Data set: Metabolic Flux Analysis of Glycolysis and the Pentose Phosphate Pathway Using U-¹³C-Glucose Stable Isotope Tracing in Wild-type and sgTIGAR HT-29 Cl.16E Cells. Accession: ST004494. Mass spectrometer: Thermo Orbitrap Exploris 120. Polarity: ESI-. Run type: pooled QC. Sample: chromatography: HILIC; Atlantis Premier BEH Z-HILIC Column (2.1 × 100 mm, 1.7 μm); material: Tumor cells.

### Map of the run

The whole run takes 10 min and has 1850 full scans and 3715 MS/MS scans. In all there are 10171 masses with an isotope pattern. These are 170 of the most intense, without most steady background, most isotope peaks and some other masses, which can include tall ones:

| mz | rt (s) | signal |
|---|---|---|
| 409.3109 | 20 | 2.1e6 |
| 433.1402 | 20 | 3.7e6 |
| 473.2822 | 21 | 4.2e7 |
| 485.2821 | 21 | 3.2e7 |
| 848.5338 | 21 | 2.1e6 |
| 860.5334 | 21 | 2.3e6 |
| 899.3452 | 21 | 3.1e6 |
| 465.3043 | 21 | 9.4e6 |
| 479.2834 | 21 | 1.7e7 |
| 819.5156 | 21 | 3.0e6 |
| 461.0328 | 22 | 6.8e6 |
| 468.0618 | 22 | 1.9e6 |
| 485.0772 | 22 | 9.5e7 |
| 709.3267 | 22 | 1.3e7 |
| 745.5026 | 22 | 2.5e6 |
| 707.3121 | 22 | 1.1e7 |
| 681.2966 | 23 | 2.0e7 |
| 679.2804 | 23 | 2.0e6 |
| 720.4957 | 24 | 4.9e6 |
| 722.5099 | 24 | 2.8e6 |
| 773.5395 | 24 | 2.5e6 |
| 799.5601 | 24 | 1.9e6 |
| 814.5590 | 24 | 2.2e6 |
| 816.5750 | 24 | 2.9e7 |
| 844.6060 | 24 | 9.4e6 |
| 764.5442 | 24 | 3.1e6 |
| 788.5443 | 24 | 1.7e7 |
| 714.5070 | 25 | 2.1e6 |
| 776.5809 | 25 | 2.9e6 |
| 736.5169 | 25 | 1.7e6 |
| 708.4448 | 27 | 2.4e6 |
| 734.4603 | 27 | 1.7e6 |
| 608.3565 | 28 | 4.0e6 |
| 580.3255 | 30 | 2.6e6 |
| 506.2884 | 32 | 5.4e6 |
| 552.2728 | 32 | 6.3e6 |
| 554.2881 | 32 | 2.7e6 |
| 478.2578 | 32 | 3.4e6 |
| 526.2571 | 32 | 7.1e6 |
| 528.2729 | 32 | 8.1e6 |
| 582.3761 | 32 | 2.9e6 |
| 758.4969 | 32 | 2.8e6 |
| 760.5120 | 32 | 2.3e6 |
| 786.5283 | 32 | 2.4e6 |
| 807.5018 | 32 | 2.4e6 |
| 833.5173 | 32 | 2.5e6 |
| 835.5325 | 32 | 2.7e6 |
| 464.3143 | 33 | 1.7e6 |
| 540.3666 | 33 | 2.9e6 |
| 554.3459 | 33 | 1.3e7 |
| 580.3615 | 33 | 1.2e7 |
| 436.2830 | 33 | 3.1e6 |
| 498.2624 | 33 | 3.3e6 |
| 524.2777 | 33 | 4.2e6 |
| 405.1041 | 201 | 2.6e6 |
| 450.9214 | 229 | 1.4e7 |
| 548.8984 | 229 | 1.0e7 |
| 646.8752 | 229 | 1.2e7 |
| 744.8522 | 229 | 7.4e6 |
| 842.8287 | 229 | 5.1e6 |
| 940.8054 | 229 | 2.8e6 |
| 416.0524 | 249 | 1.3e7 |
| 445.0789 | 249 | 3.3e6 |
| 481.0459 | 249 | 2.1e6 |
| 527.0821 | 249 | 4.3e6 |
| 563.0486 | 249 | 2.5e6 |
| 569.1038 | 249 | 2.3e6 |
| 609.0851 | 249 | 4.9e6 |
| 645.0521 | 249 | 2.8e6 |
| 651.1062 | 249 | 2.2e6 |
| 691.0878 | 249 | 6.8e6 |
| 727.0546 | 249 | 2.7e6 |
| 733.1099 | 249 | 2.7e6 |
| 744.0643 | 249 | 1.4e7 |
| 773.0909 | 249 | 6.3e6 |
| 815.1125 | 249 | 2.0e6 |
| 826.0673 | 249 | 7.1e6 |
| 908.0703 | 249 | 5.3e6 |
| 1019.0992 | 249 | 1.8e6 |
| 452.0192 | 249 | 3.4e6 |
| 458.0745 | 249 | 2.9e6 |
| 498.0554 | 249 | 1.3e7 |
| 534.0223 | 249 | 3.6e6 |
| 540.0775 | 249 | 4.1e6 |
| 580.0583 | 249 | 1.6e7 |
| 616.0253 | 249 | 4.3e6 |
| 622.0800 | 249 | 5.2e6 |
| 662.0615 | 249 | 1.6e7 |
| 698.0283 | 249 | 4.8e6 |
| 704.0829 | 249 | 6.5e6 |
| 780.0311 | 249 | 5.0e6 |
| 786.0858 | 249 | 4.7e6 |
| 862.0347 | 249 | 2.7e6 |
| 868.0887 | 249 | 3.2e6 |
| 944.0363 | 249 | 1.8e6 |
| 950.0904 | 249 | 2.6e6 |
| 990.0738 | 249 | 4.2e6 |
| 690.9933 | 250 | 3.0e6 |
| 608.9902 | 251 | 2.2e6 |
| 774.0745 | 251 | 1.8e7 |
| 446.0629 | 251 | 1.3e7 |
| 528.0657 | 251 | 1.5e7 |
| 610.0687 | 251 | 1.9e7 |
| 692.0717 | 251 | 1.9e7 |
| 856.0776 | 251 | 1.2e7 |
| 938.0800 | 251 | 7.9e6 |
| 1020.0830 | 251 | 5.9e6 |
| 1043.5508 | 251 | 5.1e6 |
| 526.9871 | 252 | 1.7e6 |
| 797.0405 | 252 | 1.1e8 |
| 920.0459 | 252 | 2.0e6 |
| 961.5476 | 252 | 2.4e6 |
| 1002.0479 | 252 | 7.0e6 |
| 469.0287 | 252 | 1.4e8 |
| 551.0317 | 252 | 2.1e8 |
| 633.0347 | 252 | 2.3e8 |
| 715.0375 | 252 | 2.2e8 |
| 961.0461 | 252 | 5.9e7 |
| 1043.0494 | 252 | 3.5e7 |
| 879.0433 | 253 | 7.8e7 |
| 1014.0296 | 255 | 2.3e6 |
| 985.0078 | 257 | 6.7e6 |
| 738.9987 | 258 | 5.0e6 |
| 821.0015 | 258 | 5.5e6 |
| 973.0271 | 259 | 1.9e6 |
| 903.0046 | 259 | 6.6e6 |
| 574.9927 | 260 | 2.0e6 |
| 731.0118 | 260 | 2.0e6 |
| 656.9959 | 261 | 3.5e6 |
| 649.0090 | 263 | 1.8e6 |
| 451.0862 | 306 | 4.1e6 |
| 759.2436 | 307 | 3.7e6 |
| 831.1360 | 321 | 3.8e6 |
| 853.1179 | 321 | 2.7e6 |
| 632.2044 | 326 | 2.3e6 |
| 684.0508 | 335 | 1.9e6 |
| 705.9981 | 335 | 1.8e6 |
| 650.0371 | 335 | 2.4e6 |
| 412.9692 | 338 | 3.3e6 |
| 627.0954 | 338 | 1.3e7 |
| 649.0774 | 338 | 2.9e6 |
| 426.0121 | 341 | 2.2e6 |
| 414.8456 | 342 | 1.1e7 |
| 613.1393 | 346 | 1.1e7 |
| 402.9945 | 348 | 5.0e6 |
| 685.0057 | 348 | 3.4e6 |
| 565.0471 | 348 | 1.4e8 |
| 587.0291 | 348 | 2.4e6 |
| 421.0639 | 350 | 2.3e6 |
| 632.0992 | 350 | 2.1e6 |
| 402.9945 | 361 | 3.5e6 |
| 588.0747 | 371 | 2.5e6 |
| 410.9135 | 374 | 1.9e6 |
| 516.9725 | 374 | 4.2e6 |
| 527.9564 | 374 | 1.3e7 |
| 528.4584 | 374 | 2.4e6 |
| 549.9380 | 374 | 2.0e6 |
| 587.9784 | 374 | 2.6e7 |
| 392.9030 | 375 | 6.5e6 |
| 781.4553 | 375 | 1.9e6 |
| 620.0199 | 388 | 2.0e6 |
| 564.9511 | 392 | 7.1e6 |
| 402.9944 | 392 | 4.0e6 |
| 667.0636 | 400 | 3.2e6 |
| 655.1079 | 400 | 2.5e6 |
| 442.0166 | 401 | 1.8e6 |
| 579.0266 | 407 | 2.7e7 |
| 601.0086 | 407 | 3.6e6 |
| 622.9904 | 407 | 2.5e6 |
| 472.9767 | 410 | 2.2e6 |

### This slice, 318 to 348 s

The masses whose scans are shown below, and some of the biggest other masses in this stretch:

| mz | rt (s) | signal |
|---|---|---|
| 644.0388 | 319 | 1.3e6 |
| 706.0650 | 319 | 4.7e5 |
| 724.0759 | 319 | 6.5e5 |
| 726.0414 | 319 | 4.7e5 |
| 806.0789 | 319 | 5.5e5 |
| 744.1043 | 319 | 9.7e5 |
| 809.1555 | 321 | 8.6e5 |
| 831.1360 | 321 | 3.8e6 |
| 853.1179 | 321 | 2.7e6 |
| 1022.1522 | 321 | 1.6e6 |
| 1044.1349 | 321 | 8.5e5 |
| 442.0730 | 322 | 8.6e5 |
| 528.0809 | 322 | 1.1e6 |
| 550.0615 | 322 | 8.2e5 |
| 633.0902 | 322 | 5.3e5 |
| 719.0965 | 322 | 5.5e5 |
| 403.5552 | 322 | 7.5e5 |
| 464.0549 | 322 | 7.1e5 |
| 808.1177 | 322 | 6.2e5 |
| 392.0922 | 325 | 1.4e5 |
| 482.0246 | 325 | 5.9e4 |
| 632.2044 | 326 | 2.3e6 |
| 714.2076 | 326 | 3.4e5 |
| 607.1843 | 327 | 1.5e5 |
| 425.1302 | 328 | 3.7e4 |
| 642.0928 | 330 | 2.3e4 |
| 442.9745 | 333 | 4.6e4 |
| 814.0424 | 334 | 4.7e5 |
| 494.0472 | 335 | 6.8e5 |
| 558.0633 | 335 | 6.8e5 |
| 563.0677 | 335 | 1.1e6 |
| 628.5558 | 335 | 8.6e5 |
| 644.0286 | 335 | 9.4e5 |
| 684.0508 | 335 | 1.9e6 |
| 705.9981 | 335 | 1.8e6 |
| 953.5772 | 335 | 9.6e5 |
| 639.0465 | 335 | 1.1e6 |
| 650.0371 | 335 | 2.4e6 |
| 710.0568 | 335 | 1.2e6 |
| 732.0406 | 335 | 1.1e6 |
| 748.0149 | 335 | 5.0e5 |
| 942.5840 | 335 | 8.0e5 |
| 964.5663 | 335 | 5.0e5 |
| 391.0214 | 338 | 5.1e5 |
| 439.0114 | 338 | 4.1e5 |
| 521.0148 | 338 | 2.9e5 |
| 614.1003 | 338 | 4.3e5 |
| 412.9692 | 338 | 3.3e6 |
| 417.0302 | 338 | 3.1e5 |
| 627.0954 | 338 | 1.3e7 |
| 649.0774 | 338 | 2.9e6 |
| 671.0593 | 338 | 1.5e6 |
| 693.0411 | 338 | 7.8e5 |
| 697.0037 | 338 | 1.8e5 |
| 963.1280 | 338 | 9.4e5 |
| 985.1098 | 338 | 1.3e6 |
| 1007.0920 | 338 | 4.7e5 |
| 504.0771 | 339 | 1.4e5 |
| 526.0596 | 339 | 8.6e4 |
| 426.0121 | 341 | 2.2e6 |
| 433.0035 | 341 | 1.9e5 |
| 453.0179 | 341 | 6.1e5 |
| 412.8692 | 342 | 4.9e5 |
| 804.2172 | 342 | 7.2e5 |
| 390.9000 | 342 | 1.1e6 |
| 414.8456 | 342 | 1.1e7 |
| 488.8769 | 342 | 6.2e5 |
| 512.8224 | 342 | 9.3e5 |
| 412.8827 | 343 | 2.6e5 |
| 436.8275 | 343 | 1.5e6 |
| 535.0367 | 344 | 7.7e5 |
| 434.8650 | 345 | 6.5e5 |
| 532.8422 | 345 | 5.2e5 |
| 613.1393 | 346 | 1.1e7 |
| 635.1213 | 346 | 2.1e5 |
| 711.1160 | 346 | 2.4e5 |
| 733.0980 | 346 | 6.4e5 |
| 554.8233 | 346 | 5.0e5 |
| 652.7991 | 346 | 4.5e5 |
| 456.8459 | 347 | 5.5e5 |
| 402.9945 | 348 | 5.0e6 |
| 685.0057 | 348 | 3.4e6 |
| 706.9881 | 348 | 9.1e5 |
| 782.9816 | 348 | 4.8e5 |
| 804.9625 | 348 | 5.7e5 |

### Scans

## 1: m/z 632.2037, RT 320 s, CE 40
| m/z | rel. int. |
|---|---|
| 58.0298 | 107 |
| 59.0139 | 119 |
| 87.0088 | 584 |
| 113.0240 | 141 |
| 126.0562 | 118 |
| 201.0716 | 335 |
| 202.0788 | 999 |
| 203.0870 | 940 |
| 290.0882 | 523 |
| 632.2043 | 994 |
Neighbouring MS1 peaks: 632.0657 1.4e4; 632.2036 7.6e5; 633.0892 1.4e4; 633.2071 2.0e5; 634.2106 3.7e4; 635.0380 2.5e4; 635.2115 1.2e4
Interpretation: Composition C23H38NO19-; not identified further.
Peak assignments: 632.2043: precursor; 290.0882: C11H16NO8-; 126.0562: C6H8NO2-; 113.0240: C5H5O3-; 87.0088: C3H3O3-; 59.0139: C2H3O2-; 58.0298: C2H4NO-

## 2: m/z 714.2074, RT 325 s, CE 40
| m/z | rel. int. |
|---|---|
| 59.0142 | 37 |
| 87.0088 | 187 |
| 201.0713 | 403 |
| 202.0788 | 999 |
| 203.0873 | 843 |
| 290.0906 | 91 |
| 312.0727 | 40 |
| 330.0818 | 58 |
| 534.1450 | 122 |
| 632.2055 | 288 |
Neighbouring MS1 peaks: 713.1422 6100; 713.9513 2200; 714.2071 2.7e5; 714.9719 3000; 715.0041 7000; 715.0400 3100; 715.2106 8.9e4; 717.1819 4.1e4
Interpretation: Neutral losses: C6H12O6 to 534.1450. Low-mass fragments fit 87.0088 C3H3O3-.

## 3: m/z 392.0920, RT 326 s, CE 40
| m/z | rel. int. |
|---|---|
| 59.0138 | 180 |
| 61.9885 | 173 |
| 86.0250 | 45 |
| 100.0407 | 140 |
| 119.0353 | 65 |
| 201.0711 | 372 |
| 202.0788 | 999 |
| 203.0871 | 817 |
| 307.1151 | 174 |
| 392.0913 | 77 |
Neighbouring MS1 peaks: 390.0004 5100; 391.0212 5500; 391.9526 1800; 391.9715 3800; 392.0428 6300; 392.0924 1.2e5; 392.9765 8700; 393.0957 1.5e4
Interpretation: The ion is best explained as C17H18N3O6S-.
Peak assignments: 392.0913: precursor; 119.0353: C4H7O4-; 100.0407: C4H6NO2-; 86.0250: C3H4NO2-; 59.0138: C2H3O2-

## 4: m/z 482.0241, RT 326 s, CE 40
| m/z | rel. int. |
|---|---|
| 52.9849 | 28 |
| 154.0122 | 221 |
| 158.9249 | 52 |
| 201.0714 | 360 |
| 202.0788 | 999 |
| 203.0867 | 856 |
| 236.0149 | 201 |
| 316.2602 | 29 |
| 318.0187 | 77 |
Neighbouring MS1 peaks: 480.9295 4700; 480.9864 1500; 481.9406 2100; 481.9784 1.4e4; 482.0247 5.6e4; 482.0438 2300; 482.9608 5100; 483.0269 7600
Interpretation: Likely copper adduct ion: CuC15H19N2O12-.

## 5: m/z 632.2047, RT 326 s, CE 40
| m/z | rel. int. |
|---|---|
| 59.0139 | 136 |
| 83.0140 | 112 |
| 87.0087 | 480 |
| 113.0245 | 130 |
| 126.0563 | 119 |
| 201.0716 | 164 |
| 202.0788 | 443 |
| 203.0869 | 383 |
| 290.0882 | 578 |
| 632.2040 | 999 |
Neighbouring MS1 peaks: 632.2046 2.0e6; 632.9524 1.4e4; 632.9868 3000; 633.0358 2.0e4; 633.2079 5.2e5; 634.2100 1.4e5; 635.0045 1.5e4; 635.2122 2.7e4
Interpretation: Composition C23H38NO19-; not identified further.
Peak assignments: 632.2040: precursor; 290.0882: C11H16NO8-; 126.0563: C6H8NO2-; 113.0245: C5H5O3-; 87.0087: C3H3O3-; 83.0140: C4H3O2-; 59.0139: C2H3O2-

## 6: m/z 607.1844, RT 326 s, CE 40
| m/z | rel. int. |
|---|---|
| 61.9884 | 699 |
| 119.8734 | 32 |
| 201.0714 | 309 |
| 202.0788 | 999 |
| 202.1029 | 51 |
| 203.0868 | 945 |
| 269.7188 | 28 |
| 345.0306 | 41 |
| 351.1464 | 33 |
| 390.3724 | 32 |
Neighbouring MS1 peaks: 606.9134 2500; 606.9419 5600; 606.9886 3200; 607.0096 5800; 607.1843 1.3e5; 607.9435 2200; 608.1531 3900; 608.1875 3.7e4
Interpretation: Not annotated.

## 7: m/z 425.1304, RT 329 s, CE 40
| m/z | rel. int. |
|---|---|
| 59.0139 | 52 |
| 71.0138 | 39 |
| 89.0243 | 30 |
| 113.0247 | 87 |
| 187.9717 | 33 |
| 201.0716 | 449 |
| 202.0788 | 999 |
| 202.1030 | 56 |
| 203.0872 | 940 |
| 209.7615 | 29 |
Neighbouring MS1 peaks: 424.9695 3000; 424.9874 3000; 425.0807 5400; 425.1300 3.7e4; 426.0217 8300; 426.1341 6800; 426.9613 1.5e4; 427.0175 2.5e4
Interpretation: Level 4: C16H25O13-.
Peak assignments: 113.0247: C5H5O3-; 59.0139: C2H3O2-

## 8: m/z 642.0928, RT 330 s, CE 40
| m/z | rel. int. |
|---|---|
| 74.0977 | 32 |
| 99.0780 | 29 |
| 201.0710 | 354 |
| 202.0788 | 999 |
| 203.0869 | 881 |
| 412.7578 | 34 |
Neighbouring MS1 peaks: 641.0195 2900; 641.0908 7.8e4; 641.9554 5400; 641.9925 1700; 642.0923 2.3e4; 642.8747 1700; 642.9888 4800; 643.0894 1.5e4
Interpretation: Formula candidates: C18H29NO22P- 0.35.

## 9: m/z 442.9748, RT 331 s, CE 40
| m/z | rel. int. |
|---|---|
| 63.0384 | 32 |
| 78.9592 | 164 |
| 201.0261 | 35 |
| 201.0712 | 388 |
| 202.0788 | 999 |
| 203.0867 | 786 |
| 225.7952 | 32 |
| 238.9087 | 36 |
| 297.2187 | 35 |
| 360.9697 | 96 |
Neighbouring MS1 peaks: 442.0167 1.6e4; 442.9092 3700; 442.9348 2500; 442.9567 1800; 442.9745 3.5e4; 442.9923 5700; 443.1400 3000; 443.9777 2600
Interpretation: Formula candidates: C16H11O11S2- 0.32.

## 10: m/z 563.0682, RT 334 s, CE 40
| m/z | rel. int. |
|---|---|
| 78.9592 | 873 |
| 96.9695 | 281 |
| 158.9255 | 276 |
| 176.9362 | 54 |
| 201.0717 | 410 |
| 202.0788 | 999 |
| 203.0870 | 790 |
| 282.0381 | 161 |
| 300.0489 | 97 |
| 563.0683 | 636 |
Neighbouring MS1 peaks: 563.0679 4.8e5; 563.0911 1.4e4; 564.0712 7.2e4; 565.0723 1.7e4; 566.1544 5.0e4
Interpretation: C16H25N2O16P2-; most likely C16H26N2O16P2 as [M-H]-. No structure assigned.
Peak assignments: 563.0683: precursor; 300.0489: C8H15NO9P-; 282.0381: C8H13NO8P-; 96.9695: H2O4P-; 78.9592: O3P-

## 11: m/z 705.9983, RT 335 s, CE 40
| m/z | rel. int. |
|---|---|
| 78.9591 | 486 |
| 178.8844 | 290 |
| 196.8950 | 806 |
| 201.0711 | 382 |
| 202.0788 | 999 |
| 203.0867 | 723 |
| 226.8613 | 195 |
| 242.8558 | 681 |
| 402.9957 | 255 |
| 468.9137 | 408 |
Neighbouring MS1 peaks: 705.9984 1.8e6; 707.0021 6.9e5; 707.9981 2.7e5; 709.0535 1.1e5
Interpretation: Not annotated.

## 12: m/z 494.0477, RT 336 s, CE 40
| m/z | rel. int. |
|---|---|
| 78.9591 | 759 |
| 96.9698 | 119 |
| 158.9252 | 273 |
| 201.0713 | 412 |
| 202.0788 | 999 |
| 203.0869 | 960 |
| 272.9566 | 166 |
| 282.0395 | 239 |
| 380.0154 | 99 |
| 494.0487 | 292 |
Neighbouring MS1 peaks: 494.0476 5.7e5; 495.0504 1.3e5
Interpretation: Likely copper adduct ion: CuC16H24O12Na-.

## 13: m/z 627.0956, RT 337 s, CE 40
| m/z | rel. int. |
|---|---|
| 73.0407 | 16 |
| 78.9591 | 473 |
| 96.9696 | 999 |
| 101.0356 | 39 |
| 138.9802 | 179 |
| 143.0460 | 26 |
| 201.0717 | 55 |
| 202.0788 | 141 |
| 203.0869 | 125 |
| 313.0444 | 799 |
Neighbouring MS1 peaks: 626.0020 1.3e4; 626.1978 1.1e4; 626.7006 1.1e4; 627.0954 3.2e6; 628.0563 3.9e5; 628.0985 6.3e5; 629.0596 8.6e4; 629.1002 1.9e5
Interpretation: Composition C16H29N4O18P2-; not identified further.
Peak assignments: 313.0444: C8H14N2O9P-; 138.9802: C2H4O5P-; 96.9696: H2O4P-; 78.9591: O3P-

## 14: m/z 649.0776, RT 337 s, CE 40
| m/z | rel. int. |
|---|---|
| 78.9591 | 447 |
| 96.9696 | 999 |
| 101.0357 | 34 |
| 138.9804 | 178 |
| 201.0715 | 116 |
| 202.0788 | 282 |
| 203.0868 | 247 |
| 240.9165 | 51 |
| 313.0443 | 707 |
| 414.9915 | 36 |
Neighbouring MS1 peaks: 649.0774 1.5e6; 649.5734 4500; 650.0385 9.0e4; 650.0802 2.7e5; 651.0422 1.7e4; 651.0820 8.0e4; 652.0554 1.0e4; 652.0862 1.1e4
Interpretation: Composition C16H28N4NaO18P2-; not identified further. Another ion of the same compound would help confirm this.
Peak assignments: 138.9804: C2H4O5P-; 96.9696: H2O4P-; 78.9591: O3P-

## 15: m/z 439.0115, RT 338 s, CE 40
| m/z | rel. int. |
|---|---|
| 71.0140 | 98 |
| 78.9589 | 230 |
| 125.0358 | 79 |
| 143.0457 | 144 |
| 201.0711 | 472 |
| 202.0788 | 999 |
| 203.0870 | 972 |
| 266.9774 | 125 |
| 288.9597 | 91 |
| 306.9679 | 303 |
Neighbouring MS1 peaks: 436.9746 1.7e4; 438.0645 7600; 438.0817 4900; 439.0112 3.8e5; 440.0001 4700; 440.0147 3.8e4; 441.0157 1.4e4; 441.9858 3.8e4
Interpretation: Low-mass fragments fit 125.0358 C5H5N2O2-, 71.0140 C3H3O2-.

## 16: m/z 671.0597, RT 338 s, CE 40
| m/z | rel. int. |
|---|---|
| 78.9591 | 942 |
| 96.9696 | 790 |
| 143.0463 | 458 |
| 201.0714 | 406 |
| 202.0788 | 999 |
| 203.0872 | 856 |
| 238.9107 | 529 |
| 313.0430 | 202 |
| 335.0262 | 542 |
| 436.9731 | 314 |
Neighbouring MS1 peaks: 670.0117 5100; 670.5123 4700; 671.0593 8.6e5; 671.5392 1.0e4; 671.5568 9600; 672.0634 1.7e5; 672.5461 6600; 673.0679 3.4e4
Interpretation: Possibly a dimer of the ion at 335.0262. Low-mass fragments fit 143.0463 C5H7N2O3-.

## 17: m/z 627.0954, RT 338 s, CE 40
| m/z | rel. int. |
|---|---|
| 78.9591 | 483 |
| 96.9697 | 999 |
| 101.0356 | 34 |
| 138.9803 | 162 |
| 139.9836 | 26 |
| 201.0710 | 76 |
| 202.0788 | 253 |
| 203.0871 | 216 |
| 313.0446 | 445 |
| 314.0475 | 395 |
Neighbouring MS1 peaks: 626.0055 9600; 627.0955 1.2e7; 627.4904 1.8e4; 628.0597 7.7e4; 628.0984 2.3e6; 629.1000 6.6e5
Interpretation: Composition C16H29N4O18P2-; not identified further.
Peak assignments: 313.0446: C8H14N2O9P-; 138.9803: C2H4O5P-; 96.9697: H2O4P-; 78.9591: O3P-

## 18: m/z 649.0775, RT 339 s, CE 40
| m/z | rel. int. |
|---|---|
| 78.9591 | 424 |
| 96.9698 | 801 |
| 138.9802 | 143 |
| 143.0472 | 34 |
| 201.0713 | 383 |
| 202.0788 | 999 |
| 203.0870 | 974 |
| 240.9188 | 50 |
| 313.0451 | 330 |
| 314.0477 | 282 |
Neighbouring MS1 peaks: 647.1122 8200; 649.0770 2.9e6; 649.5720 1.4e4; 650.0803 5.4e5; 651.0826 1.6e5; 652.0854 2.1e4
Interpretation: Composition C16H28N4NaO18P2-; not identified further. Another ion of the same compound would help confirm this.
Peak assignments: 240.9188: C4N2NaO5P2-; 96.9698: H2O4P-; 78.9591: O3P-

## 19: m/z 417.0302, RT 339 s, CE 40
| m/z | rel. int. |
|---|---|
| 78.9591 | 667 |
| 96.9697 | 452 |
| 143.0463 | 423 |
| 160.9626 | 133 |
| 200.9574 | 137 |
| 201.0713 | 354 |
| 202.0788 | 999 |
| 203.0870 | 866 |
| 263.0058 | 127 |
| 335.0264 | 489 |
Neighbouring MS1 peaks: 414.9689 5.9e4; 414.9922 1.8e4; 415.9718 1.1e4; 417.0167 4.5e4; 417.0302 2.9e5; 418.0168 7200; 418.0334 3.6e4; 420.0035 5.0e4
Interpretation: Low-mass fragments fit 143.0463 C5H7N2O3-.

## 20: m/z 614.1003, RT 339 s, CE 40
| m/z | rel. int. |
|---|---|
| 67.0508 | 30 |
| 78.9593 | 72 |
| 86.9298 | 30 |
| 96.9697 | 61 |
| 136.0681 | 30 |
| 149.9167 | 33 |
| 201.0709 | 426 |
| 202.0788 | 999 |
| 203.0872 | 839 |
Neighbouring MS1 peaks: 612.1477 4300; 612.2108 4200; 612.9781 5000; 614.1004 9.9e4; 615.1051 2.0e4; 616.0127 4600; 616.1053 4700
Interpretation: Formula candidates: C35H21NO8P- 0.34.

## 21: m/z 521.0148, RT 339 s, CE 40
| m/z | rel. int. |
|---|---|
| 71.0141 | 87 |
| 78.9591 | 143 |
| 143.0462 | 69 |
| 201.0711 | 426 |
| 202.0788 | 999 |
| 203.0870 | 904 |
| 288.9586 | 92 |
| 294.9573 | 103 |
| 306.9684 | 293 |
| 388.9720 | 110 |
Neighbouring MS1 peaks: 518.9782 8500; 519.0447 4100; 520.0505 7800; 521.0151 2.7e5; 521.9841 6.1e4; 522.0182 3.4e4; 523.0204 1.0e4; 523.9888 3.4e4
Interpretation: Neutral losses: C5H8O4 to 388.9720. Low-mass fragments fit 143.0462 C5H7N2O3-, 71.0141 C3H3O2-. Formula candidates: C12H19N4O13P2S- 0.13.

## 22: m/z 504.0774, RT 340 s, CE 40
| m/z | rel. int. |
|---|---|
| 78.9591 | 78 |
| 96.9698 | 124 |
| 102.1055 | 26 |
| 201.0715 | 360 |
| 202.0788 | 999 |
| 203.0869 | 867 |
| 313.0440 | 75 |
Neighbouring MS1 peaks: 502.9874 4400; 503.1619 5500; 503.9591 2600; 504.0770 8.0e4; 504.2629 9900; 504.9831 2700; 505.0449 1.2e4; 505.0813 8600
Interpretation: Likely copper adduct ion: CuC17H26N2O10Na-.

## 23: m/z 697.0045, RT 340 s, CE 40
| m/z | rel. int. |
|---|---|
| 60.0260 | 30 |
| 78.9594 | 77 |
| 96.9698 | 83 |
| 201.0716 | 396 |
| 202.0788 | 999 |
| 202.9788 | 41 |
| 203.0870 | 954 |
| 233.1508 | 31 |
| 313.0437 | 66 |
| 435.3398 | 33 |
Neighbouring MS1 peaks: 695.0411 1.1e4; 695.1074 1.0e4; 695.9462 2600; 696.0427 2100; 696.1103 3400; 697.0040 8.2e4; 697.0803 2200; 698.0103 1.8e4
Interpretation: Formula candidates: C21H18N2O23P- 0.34.

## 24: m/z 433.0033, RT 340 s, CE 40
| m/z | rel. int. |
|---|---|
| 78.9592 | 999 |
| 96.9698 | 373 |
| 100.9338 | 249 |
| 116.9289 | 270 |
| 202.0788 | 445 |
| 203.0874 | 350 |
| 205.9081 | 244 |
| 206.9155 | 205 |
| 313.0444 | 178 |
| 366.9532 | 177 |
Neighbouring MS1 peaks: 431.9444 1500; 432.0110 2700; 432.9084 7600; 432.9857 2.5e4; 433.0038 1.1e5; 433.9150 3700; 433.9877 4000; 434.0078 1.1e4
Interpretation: Likely inorganic or metal-containing ion.

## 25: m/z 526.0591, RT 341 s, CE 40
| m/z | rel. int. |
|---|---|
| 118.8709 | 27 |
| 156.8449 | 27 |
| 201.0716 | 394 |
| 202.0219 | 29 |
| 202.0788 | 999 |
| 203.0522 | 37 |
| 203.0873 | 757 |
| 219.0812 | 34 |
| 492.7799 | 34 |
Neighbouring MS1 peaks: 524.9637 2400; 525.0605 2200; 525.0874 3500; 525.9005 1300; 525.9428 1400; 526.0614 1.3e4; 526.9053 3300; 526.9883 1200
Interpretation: Formula candidates: C20H20N3O10S2- 0.09.

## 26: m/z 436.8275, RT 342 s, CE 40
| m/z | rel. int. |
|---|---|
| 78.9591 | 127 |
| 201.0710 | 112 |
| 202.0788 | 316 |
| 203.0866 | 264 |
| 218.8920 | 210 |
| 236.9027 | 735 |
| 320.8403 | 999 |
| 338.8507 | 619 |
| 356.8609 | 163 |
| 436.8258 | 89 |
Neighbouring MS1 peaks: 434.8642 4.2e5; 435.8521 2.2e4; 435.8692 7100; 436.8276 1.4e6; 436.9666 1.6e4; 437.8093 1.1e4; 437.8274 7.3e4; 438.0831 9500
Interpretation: Likely inorganic or metal-containing ion.

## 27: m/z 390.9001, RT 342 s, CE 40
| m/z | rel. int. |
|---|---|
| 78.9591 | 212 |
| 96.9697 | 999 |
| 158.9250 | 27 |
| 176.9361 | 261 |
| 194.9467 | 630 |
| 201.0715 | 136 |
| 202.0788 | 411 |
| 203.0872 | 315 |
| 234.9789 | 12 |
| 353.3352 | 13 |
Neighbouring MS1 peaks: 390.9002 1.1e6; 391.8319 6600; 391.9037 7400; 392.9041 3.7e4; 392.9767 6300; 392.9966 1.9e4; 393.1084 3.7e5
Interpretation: Likely salt cluster ion: C4H11O12P2K2-.

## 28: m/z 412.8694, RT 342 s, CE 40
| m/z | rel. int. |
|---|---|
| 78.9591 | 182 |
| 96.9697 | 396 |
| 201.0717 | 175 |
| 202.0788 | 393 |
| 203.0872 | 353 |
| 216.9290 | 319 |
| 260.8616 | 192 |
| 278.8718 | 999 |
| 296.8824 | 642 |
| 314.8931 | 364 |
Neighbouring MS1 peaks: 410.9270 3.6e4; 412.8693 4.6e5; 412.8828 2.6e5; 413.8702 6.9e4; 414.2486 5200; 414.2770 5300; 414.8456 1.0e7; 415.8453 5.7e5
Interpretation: Likely inorganic or metal-containing ion.

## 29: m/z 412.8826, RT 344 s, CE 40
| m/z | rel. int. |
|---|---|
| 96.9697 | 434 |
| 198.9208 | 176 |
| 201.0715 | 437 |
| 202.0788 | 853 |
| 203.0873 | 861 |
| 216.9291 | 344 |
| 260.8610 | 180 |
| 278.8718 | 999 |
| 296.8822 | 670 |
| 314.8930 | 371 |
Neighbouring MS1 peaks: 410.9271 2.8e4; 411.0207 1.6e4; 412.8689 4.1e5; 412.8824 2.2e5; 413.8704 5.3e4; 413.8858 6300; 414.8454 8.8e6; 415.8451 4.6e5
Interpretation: Likely inorganic or metal-containing ion. The spectrum may be mixed.

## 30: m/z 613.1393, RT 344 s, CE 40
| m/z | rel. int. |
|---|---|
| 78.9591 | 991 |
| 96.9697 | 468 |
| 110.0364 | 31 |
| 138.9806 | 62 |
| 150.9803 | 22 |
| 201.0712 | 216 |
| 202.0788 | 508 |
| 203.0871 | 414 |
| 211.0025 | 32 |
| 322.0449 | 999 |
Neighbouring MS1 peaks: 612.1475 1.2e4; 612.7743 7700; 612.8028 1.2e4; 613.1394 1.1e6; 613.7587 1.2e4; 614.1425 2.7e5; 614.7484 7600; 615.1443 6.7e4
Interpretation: Likely CMP-N-acetyl-beta-neuraminate, CC(=O)NC1C(O)CC(OP(=O)(O)OCC2OC(n3ccc(N)nc3=O)C(O)C2O)(C(=O)O)OC1C(O)C(O)CO (C20H31N4O16P, [M-H]-).
Ranked candidates for C20H31N4O16P [M-H]-: CMP-N-acetyl-beta-neuraminate, CC(=O)NC1C(O)CC(OP(=O)(O)OCC2OC(n3ccc(N)nc3=O)C(O)C2O)(C(=O)O)OC1C(O)C(O)CO: 0.73; not listed: 0.27
Peak assignments: 322.0449: C9H13N3O8P- (*OP(=O)(O)OCC1OC(n2ccc(N)nc2=O)C(O)C1O); 138.9806: C2H4O5P-; 96.9697: H2O4P- dihydrogen phosphate; 78.9591: O3P- metaphosphate

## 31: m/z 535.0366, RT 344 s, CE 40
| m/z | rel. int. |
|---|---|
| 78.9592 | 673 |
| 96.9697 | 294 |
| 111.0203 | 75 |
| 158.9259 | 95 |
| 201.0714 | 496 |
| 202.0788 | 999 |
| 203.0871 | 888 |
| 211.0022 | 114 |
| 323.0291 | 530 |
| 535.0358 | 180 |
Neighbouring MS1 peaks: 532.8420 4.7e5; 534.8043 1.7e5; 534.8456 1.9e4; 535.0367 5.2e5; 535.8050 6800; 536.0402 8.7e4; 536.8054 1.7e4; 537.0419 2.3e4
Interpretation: C14H21N2O16P2-; most likely C14H22N2O16P2 as [M-H]-. No structure assigned. Class: Pyrimidine nucleotides.
Ranked candidates for C14H22N2O16P2 [M-H]-: UDP-xylose, O=c1nc(O)ccn1C1OC(COP(=O)(O)OP(=O)(O)OC2OCC(O)C(O)C2O)C(O)C1O: 0.29; O=c1ccn(C2OC(COP(=O)(O)OP(=O)(O)OC3OC(CO)C(O)C3O)C(O)C2O)c(=O)[nH]1: 0.22; Uridine 5'-(alpha-apio-furanosyl pyrophosphate), O=c1ccn(C2OC(COP(=O)(O)OP(=O)(O)OC3OCC(O)(CO)C3O)C(O)C2O)c(=O)[nH]1: 0.06; O=c1ccn(C2OC(COP(=O)(O)OP(=O)(O)OCC3OC(O)C(O)C3O)C(O)C2O)c(=O)[nH]1: 0.05; not listed: 0.38
Peak assignments: 535.0358: precursor; 323.0291: C9H12N2O9P-; 211.0022: C5H8O7P-; 111.0203: C4H3N2O2-; 96.9697: H2O4P-; 78.9592: O3P-

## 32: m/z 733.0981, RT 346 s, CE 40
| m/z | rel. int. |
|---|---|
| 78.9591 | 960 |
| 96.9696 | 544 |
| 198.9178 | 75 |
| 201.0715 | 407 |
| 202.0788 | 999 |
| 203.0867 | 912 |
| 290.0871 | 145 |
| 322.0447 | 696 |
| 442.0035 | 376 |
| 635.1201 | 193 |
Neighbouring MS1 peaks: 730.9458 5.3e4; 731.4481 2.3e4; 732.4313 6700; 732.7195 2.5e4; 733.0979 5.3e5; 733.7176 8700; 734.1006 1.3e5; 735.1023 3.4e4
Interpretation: Formula candidates: C26H31N4O15P2S- 0.10.

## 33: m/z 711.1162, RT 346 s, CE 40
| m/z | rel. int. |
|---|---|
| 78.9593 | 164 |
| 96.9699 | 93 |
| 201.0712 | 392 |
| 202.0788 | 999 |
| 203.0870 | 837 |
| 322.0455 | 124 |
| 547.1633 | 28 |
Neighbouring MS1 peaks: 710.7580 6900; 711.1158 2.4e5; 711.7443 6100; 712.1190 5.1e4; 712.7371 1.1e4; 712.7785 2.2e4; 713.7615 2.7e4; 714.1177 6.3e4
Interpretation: Formula candidates: C19H37O24P2- 0.57. The first would be C19H38O24P2 as [M-H]-. Assuming C19H37O24P2-: fragments: 96.9699 H2O4P-, 78.9593 O3P-.

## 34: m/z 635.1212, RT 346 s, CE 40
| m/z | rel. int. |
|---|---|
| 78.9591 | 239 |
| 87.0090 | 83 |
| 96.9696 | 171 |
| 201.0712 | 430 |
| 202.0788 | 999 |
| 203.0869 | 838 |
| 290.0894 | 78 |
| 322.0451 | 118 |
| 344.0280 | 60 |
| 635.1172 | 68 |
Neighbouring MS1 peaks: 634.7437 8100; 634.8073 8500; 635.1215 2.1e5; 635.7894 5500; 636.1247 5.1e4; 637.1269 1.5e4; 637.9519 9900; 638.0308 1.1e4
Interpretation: Elutes with scan 30, and the two masses fit one molecule, C20H31N4O16P, as [M-H]- there and [M+Na-2H]- here. Likely CMP-N-acetyl-beta-neuraminate, CC(=O)NC1C(O)CC(OP(=O)(O)OCC2OC(n3ccc(N)nc3=O)C(O)C2O)(C(=O)O)OC1C(O)C(O)CO (C20H31N4O16P, [M+Na-2H]-). Another ion of the same compound would help confirm this.
Peak assignments: 635.1172: precursor; 290.0894: C8H18N3NaO5P-; 96.9696: H2O4P- dihydrogen phosphate; 78.9591: O3P- metaphosphate

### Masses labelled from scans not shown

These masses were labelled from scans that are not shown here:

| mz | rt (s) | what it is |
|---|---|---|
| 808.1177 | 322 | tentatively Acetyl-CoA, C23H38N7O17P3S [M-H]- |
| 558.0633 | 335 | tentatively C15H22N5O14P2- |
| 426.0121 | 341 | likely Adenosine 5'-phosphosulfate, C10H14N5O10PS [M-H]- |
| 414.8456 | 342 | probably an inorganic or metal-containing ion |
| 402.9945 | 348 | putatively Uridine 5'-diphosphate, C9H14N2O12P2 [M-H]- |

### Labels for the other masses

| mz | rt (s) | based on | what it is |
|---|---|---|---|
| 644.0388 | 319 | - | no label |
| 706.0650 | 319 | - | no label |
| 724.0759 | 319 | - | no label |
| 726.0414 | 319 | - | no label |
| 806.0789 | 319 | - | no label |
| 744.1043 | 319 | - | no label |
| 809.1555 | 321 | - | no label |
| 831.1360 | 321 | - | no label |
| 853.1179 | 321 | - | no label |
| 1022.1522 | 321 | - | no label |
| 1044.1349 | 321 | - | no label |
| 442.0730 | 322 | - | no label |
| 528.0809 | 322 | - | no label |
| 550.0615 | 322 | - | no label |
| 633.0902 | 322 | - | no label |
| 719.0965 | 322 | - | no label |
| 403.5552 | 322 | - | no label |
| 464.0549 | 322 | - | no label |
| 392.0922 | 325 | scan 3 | C17H18N3O6S- |
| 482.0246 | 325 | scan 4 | probably a copper adduct ion |
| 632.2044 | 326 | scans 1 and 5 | C23H38NO19- |
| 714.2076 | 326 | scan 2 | no label |
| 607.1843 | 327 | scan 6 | no label |
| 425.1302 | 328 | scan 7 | C16H25O13- |
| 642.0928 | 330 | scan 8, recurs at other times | no label (perhaps background, or a peak's tail) |
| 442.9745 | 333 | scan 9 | no label |
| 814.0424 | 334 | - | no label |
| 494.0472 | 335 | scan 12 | probably a copper adduct ion |
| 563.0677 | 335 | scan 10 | probably C16H26N2O16P2 [M-H]- |
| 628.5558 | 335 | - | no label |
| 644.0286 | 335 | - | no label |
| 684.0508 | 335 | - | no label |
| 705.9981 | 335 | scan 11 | no label |
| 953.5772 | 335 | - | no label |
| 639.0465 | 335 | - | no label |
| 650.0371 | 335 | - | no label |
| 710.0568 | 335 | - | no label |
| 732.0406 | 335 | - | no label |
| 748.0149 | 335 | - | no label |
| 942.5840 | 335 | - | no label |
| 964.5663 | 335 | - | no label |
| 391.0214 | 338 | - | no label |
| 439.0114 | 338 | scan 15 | no label |
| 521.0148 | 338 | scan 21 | no label |
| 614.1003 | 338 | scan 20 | no label |
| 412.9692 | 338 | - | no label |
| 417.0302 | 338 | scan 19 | no label |
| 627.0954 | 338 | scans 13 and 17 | C16H29N4O18P2- |
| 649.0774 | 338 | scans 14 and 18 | probably C16H28N4NaO18P2- |
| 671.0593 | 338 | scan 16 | no label |
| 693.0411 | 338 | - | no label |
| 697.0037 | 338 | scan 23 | no label |
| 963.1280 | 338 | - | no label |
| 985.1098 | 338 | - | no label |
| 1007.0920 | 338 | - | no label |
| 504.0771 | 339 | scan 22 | probably a copper adduct ion |
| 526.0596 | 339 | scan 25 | no label |
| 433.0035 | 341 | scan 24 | probably an inorganic or metal-containing ion |
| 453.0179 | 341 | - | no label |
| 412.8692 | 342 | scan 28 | probably an inorganic or metal-containing ion |
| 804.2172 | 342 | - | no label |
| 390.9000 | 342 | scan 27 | probably a salt cluster ion |
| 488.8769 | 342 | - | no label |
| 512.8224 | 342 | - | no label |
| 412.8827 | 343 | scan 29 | probably an inorganic or metal-containing ion |
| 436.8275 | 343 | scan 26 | probably an inorganic or metal-containing ion |
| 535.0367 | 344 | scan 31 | probably C14H22N2O16P2 [M-H]- |
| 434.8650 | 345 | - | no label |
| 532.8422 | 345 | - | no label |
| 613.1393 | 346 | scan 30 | likely CMP-N-acetyl-beta-neuraminate, C20H31N4O16P [M-H]- |
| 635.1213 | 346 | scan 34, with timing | probably [M+Na-2H]- of the molecule that gives 613.1393 (likely CMP-N-acetyl-beta-neuraminate) |
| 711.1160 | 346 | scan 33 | no label |
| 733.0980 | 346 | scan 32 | no label |
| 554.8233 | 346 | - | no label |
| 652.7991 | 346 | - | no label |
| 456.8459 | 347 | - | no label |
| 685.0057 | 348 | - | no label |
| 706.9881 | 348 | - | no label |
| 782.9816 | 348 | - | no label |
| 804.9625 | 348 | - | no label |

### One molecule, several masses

- At 346 s, 2 masses probably come from one molecule, likely CMP-N-acetyl-beta-neuraminate (C20H31N4O16P): 613.1393 [M-H]- and 635.1213 [M+Na-2H]-.